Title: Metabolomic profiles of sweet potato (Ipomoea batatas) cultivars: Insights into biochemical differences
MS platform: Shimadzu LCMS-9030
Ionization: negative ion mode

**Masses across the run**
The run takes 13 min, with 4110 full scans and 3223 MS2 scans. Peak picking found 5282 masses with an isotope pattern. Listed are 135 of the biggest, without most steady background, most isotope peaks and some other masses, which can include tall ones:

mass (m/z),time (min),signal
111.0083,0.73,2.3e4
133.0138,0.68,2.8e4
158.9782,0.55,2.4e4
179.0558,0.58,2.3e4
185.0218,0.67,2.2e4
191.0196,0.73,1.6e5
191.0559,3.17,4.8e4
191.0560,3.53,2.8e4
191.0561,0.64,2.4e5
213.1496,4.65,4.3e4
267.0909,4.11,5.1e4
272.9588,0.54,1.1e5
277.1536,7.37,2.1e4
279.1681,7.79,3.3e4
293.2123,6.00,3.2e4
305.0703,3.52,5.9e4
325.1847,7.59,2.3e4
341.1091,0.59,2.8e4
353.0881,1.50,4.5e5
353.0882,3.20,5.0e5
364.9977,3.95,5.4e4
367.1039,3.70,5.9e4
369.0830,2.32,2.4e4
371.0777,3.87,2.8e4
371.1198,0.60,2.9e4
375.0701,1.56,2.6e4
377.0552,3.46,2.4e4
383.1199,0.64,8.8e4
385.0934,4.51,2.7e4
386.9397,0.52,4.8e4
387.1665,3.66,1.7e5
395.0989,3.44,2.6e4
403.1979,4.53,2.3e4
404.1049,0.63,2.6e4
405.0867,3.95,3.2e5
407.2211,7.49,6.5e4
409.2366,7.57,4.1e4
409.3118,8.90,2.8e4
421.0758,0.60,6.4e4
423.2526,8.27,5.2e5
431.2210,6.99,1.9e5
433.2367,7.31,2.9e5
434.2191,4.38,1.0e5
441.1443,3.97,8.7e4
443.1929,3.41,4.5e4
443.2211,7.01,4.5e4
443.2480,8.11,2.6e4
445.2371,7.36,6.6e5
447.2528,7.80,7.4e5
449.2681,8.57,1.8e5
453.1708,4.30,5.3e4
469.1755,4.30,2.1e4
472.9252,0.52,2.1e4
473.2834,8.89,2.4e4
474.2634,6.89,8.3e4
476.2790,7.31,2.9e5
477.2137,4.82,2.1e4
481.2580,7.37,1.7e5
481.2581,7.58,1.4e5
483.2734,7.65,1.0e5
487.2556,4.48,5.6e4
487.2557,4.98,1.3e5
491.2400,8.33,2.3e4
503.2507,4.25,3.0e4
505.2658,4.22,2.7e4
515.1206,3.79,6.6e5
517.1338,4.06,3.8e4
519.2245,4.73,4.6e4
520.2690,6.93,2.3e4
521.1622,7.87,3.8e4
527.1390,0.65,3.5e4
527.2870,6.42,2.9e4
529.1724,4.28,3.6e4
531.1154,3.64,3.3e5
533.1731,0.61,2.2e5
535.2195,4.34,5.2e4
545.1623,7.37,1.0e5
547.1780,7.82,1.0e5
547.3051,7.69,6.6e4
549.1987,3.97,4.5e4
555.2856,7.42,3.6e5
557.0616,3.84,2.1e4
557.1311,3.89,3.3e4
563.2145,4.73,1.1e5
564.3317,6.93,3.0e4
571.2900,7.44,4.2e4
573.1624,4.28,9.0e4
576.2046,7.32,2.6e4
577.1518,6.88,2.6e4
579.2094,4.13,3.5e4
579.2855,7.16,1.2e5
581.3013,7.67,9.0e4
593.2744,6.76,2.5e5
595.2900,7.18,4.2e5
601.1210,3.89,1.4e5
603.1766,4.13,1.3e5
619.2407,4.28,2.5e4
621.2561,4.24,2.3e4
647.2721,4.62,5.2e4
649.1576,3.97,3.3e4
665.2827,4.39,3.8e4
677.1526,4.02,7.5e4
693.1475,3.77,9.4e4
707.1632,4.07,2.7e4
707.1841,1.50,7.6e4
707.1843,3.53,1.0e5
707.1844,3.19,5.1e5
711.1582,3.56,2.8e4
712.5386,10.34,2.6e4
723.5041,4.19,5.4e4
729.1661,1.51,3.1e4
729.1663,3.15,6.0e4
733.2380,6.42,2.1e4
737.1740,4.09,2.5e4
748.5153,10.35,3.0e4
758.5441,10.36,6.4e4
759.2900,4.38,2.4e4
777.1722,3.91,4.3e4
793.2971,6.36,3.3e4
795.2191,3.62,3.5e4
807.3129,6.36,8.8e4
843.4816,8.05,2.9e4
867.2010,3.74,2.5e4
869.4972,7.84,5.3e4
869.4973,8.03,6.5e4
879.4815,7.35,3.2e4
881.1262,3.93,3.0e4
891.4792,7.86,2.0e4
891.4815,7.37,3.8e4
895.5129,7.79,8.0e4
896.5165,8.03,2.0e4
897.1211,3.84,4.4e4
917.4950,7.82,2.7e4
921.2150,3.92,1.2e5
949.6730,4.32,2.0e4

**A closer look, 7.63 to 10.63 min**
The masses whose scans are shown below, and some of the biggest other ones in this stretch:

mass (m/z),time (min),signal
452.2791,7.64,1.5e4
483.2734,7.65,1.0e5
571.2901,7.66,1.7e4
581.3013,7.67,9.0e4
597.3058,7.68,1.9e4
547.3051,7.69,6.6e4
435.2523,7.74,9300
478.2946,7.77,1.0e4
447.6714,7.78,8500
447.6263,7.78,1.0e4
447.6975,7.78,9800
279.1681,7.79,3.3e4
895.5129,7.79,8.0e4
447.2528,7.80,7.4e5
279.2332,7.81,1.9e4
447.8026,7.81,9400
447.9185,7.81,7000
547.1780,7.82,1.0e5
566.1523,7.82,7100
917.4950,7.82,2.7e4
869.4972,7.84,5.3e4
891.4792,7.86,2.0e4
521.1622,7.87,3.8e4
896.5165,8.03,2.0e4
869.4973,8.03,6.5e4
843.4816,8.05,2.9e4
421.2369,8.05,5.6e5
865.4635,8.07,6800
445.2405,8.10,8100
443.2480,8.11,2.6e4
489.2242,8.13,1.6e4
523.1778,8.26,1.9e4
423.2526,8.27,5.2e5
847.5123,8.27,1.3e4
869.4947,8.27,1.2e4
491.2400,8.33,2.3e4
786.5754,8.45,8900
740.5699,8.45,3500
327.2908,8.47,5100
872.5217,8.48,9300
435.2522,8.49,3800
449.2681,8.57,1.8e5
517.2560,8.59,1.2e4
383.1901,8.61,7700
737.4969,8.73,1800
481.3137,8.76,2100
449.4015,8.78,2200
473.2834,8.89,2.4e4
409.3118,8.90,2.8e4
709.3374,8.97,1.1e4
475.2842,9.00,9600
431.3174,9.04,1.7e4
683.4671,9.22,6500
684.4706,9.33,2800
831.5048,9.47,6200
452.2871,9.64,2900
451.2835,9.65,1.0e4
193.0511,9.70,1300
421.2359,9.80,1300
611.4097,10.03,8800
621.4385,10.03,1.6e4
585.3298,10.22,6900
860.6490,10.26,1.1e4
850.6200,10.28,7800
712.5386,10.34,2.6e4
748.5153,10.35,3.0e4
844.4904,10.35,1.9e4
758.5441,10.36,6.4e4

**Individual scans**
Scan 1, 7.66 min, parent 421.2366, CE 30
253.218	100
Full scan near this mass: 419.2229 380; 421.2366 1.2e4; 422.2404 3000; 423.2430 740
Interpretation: Ion C20H38O7P-, likely [M-H]- of C20H39O7P; structure open. Class: Glycerophospholipids.
Assigned peaks:
253.218: C16H29O2-
Candidates for C20H39O7P [M-H]-, with the chance of each:
CCCCCCC=CCCCCCCCC(=O)OCC(O)COP(=O)(O)OC (in silico): 0.17
CCCCCCC=CCCCCCCCC(=O)OC(CO)COP(=O)(O)OC (in silico): 0.04
something else: 0.79

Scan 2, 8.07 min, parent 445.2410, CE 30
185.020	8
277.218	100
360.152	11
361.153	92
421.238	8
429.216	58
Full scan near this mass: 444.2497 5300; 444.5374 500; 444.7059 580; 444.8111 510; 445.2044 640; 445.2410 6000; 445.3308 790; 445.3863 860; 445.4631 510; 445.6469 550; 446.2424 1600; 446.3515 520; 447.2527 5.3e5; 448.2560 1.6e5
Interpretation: Best ion formula, uncertain: C26H37O4S-. May be an in-source fragment. Some main peaks are unassigned, so the spectrum may be mixed.

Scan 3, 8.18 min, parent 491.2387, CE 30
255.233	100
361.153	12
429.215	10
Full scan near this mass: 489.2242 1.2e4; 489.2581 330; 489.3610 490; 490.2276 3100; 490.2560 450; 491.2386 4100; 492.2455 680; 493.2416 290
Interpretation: Best ion formula, uncertain: C21H41NaO9P-. Another ion of the same compound would help confirm this.
Assigned peaks:
255.233: C16H31O2-

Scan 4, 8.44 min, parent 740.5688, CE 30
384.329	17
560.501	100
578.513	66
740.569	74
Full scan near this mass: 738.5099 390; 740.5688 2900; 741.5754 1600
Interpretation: Lipid HexCer 36:2;O3 (C42H79NO9, [M-H]-); chains and positions are not fixed.
Assigned peaks:
740.569: precursor
578.513: C36H68NO4-

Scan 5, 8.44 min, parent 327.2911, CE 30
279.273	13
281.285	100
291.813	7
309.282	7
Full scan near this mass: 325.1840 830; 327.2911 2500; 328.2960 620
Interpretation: The ion is C20H39O3-.
Assigned peaks:
281.285: C19H37O- loss of CH2O2

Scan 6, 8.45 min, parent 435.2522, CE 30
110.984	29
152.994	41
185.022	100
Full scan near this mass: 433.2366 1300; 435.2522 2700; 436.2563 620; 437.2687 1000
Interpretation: Best ion formula, uncertain: C21H40O7P-. Another ion of the same compound would help confirm this.
Assigned peaks:
185.022: C4H10O6P-
110.984: CH4O4P-

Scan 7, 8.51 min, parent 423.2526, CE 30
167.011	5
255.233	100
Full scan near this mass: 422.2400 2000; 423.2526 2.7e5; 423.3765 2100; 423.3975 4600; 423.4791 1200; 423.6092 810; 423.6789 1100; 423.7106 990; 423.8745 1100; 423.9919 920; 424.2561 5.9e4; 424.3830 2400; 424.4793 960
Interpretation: [M-H]- of C20H41O7P; a weak lead is CCCCCCCCCCCCCCCC(=O)OCC(O)COP(=O)(O)OC or something close to it. Class: Glycerophospholipids.
Assigned peaks:
255.233: C16H31O2-
167.011: C4H8O5P-

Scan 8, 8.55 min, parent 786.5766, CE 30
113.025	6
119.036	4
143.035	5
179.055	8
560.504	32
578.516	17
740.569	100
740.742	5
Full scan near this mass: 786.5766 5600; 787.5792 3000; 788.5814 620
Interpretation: Comes out with scan 4, and the two masses fit one molecule, C42H79NO9, as [M-H]- there and [M+HCOO]- here. The ion is then C43H80NO11-.
Assigned peaks:
740.569: C42H78NO9- loss of CH2O2
578.516: C36H68NO4-
560.504: C36H66NO3-
179.055: C6H11O6-
143.035: C6H7O4-
113.025: C5H5O3-

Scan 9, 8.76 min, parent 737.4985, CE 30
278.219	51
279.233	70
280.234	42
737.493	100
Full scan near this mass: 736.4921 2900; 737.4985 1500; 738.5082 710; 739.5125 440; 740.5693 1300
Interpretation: Best ion formula, uncertain: C41H71NO8P-. The selected precursor is its M+1 isotope peak.

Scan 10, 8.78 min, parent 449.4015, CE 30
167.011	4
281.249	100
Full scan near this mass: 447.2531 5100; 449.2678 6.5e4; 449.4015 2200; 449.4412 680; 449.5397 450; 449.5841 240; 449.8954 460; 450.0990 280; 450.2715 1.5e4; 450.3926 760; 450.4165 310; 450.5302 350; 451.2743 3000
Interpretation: Formula candidates: C29H53O3-, score 0.68. The first would be C29H54O3 as [M-H]-. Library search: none. The spectrum may be mixed.

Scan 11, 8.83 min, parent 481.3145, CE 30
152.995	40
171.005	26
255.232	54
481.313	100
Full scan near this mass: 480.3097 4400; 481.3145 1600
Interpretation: Ion C23H47NO7P-, likely [M-H]- of C23H48NO7P; structure open. The selected precursor is its M+1 isotope peak.

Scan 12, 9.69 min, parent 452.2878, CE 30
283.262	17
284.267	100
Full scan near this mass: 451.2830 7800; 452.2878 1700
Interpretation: Best ion formula, uncertain: C22H44O7P-. The selected precursor is its M+1 isotope peak.

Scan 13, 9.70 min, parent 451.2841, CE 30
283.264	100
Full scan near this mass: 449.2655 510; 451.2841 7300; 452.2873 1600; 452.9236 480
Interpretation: Ion C22H44O7P-, likely [M-H]- of C22H45O7P; structure open. Class: Glycerophospholipids.
Assigned peaks:
283.264: C18H35O2-
Candidates for C22H45O7P [M-H]-, with the chance of each:
CCCCCCCCCCCCCCCCCC(=O)OCC(O)COP(=O)(O)OC: 0.41
(2-methoxy-3-phosphonooxypropyl) octadecanoate, CCCCCCCCCCCCCCCCCC(=O)OCC(COP(=O)(O)O)OC: 0.05
2-(1-phosphonooxyethoxy)ethyl octadecanoate, CCCCCCCCCCCCCCCCCC(=O)OCCOC(C)OP(=O)(O)O: 0.03
something else: 0.51

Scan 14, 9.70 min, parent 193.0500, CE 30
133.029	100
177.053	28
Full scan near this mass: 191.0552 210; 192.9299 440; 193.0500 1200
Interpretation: The ion is C10H9O4-.
Assigned peaks:
133.029: C8H5O2- loss of C2H4O2

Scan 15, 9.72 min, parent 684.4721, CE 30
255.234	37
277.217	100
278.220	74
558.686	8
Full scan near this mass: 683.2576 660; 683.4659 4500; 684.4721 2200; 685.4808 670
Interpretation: The ion is C38H68O8P-. The selected precursor is its M+1 isotope peak.

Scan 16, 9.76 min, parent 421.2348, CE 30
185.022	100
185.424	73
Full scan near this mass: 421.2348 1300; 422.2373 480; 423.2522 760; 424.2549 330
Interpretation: Ion C20H38O7P-, likely [M-H]- of C20H39O7P; structure open. This scan alone may not settle the call.
Assigned peaks:
185.022: C4H10O6P-
Candidates for C20H39O7P [M-H]-, with the chance of each:
CCCCCCC=CCCCCCCCC(=O)OCC(O)COP(=O)(O)OC (in silico): 0.10
something else: 0.90

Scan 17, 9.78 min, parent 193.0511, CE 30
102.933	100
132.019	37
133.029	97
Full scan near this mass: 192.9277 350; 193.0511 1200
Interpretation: The ion is C10H9O4-. This scan alone may not settle the call. Some main peaks are unassigned, so the spectrum may be mixed.

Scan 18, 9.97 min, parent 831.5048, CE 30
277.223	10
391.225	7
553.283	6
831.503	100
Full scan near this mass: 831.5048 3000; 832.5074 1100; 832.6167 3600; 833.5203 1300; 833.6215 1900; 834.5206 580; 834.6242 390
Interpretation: The ion is C43H76O13P-.

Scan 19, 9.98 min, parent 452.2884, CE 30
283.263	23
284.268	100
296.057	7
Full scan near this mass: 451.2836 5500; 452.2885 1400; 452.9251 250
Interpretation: Best ion formula, uncertain: C22H44O7P-. The selected precursor is its M+1 isotope peak.

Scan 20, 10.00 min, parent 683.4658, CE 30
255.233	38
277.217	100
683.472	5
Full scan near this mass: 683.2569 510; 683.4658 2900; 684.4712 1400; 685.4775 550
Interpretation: Ion C38H68O8P-, likely [M-H]- of C38H69O8P; structure open. Class: Glycerophospholipids.
Assigned peaks:
683.472: precursor
277.217: C18H29O2-
255.233: C16H31O2-
Candidates for C38H69O8P [M-H]-, with the chance of each:
CCC=CCC=CCC=CCCCCCCCC(=O)OC(COC(=O)CCCCCCCCCCCCCCC)COP(=O)(O)OC: 0.28
CCC=CCC=CCC=CCCCCCCCC(=O)OCC(COP(=O)(O)OC)OC(=O)CCCCCCCCCCCCCCC (in silico): 0.04
something else: 0.68

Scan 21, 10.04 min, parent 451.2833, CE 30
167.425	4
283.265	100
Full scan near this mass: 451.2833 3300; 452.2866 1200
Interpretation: [M-H]- of C22H45O7P; a weak lead is CCCCCCCCCCCCCCCCCC(=O)OCC(O)COP(=O)(O)OC or something close to it. This scan alone may not settle the call.
Assigned peaks:
283.265: C18H35O2-

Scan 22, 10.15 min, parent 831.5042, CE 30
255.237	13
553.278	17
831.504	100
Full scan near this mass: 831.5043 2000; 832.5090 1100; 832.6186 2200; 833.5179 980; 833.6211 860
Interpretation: Likely the lipid PI 34:3 (C43H77O13P, [M-H]-). This scan alone may not settle the call.
Assigned peaks:
831.504: precursor
553.278: C25H46O11P-

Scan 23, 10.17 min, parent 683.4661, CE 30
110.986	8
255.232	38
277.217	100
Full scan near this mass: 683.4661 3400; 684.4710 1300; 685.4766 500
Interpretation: Likely CCC=CCC=CCC=CCCCCCCCC(=O)OC(COC(=O)CCCCCCCCCCCCCCC)COP(=O)(O)OC or a close isomer (C38H69O8P, [M-H]-). Class: Glycerophospholipids.
Assigned peaks:
277.217: C18H29O2-
255.232: C16H31O2-
110.986: CH4O4P-
Candidates for C38H69O8P [M-H]-, with the chance of each:
CCC=CCC=CCC=CCCCCCCCC(=O)OC(COC(=O)CCCCCCCCCCCCCCC)COP(=O)(O)OC: 0.26
something else: 0.74

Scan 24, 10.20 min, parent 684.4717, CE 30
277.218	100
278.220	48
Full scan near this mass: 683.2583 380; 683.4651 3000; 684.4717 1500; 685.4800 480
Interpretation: The ion is C38H68O8P-. The selected precursor is its M+1 isotope peak.

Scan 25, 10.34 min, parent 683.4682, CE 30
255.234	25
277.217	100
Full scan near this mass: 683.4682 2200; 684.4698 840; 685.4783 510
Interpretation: Ion C38H68O8P-, likely [M-H]- of C38H69O8P; structure open. Class: Glycerophospholipids.
Assigned peaks:
277.217: C18H29O2-
Candidates for C38H69O8P [M-H]-, with the chance of each:
CCC=CCC=CCC=CCCCCCCCC(=O)OC(COC(=O)CCCCCCCCCCCCCCC)COP(=O)(O)OC: 0.28
CCC=CCC=CCC=CCCCCCCCC(=O)OCC(COP(=O)(O)OC)OC(=O)CCCCCCCCCCCCCCC (in silico): 0.04
something else: 0.68

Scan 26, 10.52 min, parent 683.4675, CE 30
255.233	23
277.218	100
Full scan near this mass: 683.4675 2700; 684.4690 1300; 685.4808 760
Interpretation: The ion is C38H68O8P-.

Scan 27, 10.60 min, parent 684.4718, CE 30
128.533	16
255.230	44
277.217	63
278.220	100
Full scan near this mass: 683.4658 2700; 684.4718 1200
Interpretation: The ion is C38H68O8P-. The selected precursor is its M+1 isotope peak.

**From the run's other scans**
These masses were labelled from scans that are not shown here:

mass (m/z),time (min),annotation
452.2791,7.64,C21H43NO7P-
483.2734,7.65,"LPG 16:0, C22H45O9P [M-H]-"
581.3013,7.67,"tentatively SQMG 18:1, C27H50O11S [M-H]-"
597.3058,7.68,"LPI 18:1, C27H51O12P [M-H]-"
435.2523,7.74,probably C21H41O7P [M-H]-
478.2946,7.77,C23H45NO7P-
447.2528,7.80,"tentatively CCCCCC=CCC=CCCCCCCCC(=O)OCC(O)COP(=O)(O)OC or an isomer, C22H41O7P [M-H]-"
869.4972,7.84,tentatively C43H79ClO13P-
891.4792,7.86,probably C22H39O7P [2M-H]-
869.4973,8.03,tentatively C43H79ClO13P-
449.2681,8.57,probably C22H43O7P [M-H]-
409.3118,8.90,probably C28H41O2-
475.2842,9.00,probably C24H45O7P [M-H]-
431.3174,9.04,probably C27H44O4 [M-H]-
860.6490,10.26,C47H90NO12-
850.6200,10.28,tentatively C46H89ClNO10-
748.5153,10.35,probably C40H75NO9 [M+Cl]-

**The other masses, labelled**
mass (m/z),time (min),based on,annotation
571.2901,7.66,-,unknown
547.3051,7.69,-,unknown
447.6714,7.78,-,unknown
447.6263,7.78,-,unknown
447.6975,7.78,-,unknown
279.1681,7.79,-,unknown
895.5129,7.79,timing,probably [2M-H]- of the molecule that gives 447.2528 (tentatively CCCCCC=CCC=CCCCCCCCC(=O)OCC(O)COP(=O)(O)OC or an isomer)
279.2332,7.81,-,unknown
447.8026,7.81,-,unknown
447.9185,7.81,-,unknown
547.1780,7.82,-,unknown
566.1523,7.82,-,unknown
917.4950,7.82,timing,probably [2M+Na-2H]- of the molecule that gives 447.2528 (tentatively CCCCCC=CCC=CCCCCCCCC(=O)OCC(O)COP(=O)(O)OC or an isomer)
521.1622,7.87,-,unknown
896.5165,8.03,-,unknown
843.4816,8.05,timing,probably [2M-H]- of the molecule that gives 421.2369 (C20H39O7P)
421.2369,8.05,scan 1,probably C20H39O7P [M-H]-
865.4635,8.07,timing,probably [2M+Na-2H]- of the molecule that gives 421.2369 (C20H39O7P)
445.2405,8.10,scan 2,tentatively C26H37O4S- (the spectrum may be mixed)
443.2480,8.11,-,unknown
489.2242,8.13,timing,probably [M-H+HCOONa]- of the molecule that gives 421.2369 (C20H39O7P)
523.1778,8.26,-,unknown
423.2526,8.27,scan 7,"tentatively CCCCCCCCCCCCCCCC(=O)OCC(O)COP(=O)(O)OC or an isomer, C20H41O7P [M-H]-"
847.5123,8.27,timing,probably [2M-H]- of the molecule that gives 423.2526 (tentatively CCCCCCCCCCCCCCCC(=O)OCC(O)COP(=O)(O)OC or an isomer)
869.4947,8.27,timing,probably [2M+Na-2H]- of the molecule that gives 423.2526 (tentatively CCCCCCCCCCCCCCCC(=O)OCC(O)COP(=O)(O)OC or an isomer)
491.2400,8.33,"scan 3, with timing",probably [M-H+HCOONa]- of the molecule that gives 423.2526 (tentatively CCCCCCCCCCCCCCCC(=O)OCC(O)COP(=O)(O)OC or an isomer)
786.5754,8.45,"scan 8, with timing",probably [M+HCOO]- of the molecule that gives 740.5699 (HexCer 36:2;O3)
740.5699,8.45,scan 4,"HexCer 36:2;O3, C42H79NO9 [M-H]-"
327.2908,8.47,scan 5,C20H39O3-
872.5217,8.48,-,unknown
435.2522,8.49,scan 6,tentatively C21H40O7P-
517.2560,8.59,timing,probably [M-H+HCOONa]- of the molecule that gives 449.2681 (C22H43O7P)
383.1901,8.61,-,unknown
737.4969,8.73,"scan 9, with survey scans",probably an isotope peak of 736.4938
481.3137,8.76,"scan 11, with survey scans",probably an isotope peak of 480.3104
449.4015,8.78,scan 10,unknown
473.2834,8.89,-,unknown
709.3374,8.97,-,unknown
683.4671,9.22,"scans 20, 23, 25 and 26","likely CCC=CCC=CCC=CCCCCCCCC(=O)OC(COC(=O)CCCCCCCCCCCCCCC)COP(=O)(O)OC or an isomer, C38H69O8P [M-H]-"
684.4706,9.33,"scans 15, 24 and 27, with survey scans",probably an isotope peak of 683.4671
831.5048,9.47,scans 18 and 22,"likely PI 34:3, C43H77O13P [M-H]-"
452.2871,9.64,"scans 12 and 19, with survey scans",probably an isotope peak of 451.2835
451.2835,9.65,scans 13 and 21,"tentatively CCCCCCCCCCCCCCCCCC(=O)OCC(O)COP(=O)(O)OC or an isomer, C22H45O7P [M-H]-"
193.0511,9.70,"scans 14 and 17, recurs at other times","C10H9O4- (perhaps background, or a peak's tail)"
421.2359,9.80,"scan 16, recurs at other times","probably C20H39O7P [M-H]- (perhaps background, or a peak's tail)"
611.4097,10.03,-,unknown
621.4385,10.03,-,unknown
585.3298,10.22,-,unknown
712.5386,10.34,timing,probably [M-H]- of the molecule that gives 748.5153 (C40H75NO9)
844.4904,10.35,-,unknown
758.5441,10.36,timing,probably [M+HCOO]- of the molecule that gives 748.5153 (C40H75NO9)

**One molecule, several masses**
- At 7.80 min, 3 masses probably come from one molecule, tentatively CCCCCC=CCC=CCCCCCCCC(=O)OCC(O)COP(=O)(O)OC or an isomer (C22H41O7P): 447.2528 [M-H]-, 895.5129 [2M-H]- and 917.4950 [2M+Na-2H]-.
- At 8.05 min, 4 masses probably come from one molecule, C20H39O7P: 421.2369 [M-H]-, 489.2242 [M-H+HCOONa]-, 843.4816 [2M-H]- and 865.4635 [2M+Na-2H]-.
- At 8.27 min, 4 masses probably come from one molecule, tentatively CCCCCCCCCCCCCCCC(=O)OCC(O)COP(=O)(O)OC or an isomer (C20H41O7P): 423.2526 [M-H]-, 491.2400 [M-H+HCOONa]-, 847.5123 [2M-H]- and 869.4947 [2M+Na-2H]-.
- At 8.45 min, 2 masses probably come from one molecule, HexCer 36:2;O3 (C42H79NO9): 740.5699 [M-H]- and 786.5754 [M+HCOO]-.
- At 8.57 min, 2 masses probably come from one molecule, C22H43O7P: 449.2681 [M-H]- and 517.2560 [M-H+HCOONa]-.
- At 10.35 min, 3 masses probably come from one molecule, C40H75NO9: 748.5153 [M+Cl]-, 712.5386 [M-H]- and 758.5441 [M+HCOO]-.